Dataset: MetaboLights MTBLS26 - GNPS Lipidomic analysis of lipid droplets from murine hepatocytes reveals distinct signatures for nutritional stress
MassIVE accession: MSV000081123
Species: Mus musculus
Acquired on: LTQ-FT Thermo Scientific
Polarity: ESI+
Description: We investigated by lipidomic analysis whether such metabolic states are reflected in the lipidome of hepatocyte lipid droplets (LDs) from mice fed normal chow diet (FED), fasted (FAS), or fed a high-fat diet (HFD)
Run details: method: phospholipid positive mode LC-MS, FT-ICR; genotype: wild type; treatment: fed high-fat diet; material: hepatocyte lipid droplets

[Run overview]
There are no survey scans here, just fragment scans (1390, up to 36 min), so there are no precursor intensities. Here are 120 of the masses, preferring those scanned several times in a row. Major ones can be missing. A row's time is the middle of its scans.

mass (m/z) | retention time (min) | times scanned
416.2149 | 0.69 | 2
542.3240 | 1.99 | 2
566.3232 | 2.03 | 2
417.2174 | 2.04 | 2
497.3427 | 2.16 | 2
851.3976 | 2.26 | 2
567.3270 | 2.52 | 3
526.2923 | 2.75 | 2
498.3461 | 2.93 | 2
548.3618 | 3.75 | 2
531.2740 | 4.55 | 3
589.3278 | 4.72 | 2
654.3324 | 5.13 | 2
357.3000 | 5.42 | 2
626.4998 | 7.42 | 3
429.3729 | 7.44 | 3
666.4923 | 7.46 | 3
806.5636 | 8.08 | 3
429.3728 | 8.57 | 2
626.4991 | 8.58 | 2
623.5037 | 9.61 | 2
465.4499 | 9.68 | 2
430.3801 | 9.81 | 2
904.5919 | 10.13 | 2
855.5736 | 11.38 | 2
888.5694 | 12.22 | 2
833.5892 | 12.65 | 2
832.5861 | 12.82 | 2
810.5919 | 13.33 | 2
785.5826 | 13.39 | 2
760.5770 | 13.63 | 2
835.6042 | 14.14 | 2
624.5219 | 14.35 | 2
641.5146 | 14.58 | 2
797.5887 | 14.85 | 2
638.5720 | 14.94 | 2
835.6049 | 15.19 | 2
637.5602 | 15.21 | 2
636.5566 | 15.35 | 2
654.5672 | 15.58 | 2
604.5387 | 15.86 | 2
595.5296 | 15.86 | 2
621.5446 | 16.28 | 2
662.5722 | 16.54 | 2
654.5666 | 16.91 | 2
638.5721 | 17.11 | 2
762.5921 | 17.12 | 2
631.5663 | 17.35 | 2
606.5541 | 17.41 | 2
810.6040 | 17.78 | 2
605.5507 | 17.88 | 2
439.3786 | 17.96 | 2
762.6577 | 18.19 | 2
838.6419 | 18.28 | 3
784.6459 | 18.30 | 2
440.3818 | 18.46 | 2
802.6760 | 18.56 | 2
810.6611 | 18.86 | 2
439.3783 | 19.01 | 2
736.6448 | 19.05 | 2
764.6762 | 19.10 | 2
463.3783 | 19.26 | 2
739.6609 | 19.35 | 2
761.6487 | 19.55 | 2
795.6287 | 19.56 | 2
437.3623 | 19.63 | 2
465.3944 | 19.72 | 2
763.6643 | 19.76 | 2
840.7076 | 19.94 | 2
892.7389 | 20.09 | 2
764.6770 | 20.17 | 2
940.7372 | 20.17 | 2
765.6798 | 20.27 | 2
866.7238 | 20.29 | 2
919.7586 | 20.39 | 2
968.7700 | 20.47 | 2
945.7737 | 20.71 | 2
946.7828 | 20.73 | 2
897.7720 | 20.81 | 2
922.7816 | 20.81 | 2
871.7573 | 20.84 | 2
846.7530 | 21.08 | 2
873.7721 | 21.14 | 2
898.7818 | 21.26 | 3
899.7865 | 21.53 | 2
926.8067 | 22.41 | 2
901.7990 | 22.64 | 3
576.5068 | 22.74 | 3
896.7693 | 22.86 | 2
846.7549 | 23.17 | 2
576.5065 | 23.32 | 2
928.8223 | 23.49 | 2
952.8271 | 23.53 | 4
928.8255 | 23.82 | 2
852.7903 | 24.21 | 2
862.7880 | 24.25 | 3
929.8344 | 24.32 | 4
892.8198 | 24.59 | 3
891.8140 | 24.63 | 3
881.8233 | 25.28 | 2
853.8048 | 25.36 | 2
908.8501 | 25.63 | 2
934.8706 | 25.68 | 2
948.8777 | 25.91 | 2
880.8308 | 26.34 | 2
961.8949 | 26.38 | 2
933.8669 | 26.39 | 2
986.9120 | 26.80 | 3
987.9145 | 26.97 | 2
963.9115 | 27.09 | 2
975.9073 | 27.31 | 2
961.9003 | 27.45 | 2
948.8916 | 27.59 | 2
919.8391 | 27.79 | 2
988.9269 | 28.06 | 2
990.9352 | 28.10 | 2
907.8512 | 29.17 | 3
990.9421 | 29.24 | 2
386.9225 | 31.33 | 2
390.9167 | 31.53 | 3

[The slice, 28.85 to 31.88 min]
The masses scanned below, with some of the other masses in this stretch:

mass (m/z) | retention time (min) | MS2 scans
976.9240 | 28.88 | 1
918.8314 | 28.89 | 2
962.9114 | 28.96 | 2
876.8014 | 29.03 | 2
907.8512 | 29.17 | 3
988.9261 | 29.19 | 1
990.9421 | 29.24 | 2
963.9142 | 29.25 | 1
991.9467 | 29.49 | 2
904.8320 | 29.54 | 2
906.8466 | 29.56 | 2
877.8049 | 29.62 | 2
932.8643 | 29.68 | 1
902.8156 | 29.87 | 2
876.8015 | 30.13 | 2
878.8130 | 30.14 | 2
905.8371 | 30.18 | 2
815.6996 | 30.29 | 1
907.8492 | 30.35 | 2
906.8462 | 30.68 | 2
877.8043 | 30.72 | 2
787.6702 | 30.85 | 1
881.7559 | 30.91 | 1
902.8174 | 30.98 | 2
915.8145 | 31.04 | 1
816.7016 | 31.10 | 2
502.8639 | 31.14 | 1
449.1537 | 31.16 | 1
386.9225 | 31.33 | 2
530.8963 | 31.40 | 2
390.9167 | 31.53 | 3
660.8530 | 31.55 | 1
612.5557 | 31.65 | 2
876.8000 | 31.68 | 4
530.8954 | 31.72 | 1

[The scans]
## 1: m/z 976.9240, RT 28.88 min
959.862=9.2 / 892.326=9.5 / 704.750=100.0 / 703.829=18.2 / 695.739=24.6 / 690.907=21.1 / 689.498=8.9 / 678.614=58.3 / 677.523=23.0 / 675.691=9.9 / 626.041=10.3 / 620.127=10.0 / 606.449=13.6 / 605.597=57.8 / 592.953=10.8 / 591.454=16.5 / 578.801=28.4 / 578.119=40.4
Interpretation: Ion formula probably C62H122NO6+.

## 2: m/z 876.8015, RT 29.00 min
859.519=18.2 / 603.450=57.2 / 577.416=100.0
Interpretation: Ion formula probably C55H106NO6+. A better scan would help confirm this. Much of the strong signal is not assigned to this ion.

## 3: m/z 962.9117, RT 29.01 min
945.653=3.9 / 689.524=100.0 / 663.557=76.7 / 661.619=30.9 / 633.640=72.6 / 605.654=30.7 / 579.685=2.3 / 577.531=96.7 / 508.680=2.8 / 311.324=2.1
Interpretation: Ion formula probably C61H120NO6+.

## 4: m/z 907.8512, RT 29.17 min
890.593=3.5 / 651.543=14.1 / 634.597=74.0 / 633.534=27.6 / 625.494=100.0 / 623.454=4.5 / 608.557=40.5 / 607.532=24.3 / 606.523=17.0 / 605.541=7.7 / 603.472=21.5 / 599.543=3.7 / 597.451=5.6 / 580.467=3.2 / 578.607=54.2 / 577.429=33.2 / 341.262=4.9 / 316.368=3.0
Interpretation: Ion formula probably C57H112NO6+. The selected precursor is its M+1 isotope peak.

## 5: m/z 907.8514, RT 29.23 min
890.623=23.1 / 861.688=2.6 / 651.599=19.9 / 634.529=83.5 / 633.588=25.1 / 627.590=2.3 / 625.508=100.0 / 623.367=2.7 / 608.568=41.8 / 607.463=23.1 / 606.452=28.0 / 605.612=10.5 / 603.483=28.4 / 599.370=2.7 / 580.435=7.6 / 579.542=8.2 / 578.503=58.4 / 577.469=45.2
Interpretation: Ion formula probably C57H112NO6+. The selected precursor is its M+1 isotope peak.

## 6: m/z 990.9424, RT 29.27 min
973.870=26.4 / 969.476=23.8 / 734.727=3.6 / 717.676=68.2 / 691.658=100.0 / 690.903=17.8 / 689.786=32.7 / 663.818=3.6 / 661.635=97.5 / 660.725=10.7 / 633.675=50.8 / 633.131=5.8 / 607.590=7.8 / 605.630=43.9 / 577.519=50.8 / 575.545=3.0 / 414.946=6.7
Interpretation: The ion is C63H124NO6+. Class: Glycerolipids.
Assigned peaks: 717.676: C47H89O4+; 691.658: C45H87O4+; 689.786: C49H101+; 577.519: C37H69O4+

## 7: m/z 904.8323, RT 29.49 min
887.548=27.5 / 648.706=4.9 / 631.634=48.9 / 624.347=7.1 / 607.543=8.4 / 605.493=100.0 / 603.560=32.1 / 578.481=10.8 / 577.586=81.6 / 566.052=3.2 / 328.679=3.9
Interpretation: Ion formula probably C57H110NO6+. A better scan would help confirm this.
Assigned peaks: 648.706: C44H90NO+; 631.634: C43H83O2+; 603.560: C36H75O6+; 578.481: C35H64NO5+; 577.586: C39H77O2+

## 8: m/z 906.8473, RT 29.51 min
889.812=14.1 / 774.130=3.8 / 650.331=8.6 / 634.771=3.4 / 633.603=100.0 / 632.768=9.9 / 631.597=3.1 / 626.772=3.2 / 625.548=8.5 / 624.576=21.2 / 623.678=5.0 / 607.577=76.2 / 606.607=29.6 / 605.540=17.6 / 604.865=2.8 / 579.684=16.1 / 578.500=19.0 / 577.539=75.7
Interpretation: Ion formula probably C57H112NO6+. Class: Glycerolipids.

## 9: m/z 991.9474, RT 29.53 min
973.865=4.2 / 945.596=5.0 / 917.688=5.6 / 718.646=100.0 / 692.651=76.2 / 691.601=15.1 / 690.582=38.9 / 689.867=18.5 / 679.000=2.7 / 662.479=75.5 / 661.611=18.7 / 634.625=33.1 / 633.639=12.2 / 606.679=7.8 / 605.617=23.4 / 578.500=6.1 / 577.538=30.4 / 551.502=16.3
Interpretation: Ion formula probably C63H124NO6+. The selected precursor is its M+1 isotope peak.

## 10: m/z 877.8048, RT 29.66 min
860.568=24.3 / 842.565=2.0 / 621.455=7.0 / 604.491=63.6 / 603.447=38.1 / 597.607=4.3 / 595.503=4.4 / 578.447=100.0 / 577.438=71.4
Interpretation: Ion formula probably C55H106NO6+. The selected precursor is its M+1 isotope peak.

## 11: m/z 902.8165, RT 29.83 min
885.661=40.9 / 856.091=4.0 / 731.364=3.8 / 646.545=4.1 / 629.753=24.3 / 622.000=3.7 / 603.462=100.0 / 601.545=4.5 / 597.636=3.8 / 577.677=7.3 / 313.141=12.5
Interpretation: Ion formula probably C57H108NO6+. Much of the strong signal is not assigned to this ion.

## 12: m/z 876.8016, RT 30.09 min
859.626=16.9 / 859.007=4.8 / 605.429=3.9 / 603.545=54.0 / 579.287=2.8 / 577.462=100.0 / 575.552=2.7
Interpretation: Ion formula probably C55H106NO6+. Much of the strong signal is not assigned to this ion.

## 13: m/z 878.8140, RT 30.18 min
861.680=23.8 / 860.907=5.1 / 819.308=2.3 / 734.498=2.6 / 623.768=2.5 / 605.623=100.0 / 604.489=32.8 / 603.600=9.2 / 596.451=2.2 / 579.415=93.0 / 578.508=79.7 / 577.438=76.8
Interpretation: Ion formula probably C55H108NO6+. A better scan would help confirm this. Much of the strong signal is not assigned to this ion.

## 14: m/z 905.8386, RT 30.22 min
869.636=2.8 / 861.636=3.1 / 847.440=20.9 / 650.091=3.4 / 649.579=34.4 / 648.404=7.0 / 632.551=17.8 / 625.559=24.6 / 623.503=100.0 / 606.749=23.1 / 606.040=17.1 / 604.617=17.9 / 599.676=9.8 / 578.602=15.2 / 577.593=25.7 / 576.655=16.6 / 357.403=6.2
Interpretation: Ion formula probably C57H110NO6+. The selected precursor is its M+1 isotope peak.

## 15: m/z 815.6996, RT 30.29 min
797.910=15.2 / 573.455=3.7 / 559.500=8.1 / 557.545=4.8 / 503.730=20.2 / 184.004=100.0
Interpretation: Ion formula probably C47H96N2O6P+.

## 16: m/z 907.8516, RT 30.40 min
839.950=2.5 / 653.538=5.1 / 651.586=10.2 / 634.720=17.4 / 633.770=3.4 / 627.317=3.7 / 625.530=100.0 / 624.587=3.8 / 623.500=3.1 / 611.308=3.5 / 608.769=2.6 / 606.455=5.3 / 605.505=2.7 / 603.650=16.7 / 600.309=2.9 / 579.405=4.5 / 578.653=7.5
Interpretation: Ion formula probably C57H112NO6+. The selected precursor is its M+1 isotope peak.

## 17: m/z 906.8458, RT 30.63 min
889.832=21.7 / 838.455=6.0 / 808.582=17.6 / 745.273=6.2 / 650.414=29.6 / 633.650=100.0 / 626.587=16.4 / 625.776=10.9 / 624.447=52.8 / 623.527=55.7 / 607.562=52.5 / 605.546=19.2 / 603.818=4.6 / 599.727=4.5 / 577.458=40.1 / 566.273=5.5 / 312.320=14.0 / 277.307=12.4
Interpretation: Likely formula C57H108O6 ([M+NH4]+, ion C57H112NO6+).
Assigned peaks: 633.650: C43H85O2+; 623.527: C38H71O6+; 607.562: C39H75O4+; 605.546: C39H73O4+

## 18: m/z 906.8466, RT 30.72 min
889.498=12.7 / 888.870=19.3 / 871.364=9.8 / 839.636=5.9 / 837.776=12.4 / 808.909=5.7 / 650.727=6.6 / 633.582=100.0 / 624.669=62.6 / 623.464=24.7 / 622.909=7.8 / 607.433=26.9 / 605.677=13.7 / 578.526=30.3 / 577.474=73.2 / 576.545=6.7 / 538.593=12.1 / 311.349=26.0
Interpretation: The ion is C57H112NO6+.
Assigned peaks: 633.582: C41H77O4+; 624.669: C41H86NO2+; 538.593: C36H76NO+

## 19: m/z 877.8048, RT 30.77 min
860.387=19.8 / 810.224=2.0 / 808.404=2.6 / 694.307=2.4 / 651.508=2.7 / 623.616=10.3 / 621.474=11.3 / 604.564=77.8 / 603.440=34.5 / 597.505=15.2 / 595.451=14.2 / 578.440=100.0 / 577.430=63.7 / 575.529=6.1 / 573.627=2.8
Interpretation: Ion formula probably C55H106NO6+. The selected precursor is its M+1 isotope peak.

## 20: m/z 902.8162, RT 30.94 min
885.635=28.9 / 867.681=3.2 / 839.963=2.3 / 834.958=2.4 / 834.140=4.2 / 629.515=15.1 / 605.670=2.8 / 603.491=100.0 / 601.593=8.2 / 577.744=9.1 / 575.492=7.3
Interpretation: The ion is C57H108NO6+.
Assigned peaks: 601.593: C41H77O2+

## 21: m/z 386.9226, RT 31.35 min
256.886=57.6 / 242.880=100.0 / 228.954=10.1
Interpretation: Likely inorganic or metal-containing ion. A better scan would help confirm this.

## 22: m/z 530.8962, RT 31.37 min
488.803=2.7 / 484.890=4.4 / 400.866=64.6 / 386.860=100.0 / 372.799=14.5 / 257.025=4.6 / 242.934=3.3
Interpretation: Likely inorganic or metal-containing ion.

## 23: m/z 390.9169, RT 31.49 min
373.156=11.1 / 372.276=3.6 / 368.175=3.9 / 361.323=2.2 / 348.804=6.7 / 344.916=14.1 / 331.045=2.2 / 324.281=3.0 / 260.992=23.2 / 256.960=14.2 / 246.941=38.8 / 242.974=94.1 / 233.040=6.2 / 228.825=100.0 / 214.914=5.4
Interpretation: Likely inorganic or metal-containing ion.

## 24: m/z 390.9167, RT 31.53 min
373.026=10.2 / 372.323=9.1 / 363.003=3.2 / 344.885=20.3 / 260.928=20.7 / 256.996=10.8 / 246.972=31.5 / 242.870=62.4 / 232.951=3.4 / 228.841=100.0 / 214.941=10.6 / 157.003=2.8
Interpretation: Likely inorganic or metal-containing ion.

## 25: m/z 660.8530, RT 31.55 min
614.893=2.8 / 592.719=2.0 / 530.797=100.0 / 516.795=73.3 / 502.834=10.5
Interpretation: Likely inorganic or metal-containing ion.

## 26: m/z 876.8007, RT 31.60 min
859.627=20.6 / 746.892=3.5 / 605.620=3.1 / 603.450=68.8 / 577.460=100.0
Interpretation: Ion formula probably C55H106NO6+. A better scan would help confirm this. Much of the strong signal is not assigned to this ion.

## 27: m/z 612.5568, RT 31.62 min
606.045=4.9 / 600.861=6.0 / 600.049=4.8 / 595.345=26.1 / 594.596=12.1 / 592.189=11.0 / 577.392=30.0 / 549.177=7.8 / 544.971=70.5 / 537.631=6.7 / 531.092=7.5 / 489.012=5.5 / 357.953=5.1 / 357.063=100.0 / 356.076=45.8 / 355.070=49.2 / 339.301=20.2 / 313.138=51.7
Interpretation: Ion formula probably C37H74NO5+. A better scan would help confirm this. Much of the strong signal is not assigned to this ion.

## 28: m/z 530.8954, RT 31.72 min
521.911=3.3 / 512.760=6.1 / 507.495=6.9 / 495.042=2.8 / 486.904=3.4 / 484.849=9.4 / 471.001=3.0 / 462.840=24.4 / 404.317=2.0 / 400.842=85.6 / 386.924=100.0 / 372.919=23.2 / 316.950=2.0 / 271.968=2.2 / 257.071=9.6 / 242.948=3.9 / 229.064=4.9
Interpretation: Likely inorganic or metal-containing ion.

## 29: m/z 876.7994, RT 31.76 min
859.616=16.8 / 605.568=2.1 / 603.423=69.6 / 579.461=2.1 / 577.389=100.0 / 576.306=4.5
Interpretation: Ion formula probably C55H106NO6+. A better scan would help confirm this. Much of the strong signal is not assigned to this ion.

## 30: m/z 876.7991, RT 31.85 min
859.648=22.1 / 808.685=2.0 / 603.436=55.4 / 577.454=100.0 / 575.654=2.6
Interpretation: Ion formula probably C55H106NO6+. A better scan would help confirm this. Much of the strong signal is not assigned to this ion.

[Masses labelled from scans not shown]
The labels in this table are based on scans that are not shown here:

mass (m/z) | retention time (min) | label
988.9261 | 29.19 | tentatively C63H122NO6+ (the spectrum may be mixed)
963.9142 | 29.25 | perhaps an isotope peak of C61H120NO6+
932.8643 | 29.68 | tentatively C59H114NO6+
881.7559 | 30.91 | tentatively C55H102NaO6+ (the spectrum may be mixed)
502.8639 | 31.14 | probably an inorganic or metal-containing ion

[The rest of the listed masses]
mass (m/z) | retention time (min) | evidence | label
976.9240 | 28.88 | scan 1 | tentatively C62H122NO6+
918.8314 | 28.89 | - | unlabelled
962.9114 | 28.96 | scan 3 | tentatively C61H120NO6+
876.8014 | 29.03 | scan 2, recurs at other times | tentatively C55H106NO6+ (the spectrum may be mixed) (perhaps background, or a peak's tail)
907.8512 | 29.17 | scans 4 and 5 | perhaps an isotope peak of C57H112NO6+
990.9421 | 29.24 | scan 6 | C63H124NO6+
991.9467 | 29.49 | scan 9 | perhaps an isotope peak of C63H124NO6+
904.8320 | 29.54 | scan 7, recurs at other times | tentatively C57H110NO6+ (perhaps background, or a peak's tail)
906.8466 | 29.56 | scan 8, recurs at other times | tentatively C57H112NO6+ (perhaps background, or a peak's tail)
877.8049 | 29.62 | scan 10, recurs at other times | perhaps an isotope peak of C55H106NO6+ (perhaps background, or a peak's tail)
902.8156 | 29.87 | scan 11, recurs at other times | tentatively C57H108NO6+ (the spectrum may be mixed) (perhaps background, or a peak's tail)
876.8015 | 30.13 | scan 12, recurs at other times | tentatively C55H106NO6+ (the spectrum may be mixed) (perhaps background, or a peak's tail)
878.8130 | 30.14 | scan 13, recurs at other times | tentatively C55H108NO6+ (the spectrum may be mixed) (perhaps background, or a peak's tail)
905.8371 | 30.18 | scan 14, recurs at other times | perhaps an isotope peak of C57H110NO6+ (perhaps background, or a peak's tail)
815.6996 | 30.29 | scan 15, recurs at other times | tentatively C47H96N2O6P+ (perhaps background, or a peak's tail)
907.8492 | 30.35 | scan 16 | perhaps an isotope peak of C57H112NO6+
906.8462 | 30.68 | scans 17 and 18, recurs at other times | probably C57H108O6 [M+NH4]+ (perhaps background, or a peak's tail)
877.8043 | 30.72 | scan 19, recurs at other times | perhaps an isotope peak of C55H106NO6+ (perhaps background, or a peak's tail)
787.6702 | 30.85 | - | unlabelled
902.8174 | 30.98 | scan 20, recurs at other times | C57H108NO6+ (perhaps background, or a peak's tail)
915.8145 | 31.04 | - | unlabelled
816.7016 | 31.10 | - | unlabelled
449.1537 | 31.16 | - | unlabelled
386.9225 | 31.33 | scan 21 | probably an inorganic or metal-containing ion
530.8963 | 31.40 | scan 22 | probably an inorganic or metal-containing ion
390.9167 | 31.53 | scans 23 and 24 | probably an inorganic or metal-containing ion
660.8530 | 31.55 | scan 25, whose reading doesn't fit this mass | unlabelled
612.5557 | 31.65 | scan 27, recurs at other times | tentatively C37H74NO5+ (the spectrum may be mixed) (perhaps background, or a peak's tail)
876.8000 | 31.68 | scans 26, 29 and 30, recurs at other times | tentatively C55H106NO6+ (the spectrum may be mixed) (perhaps background, or a peak's tail)
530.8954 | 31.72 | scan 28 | probably an inorganic or metal-containing ion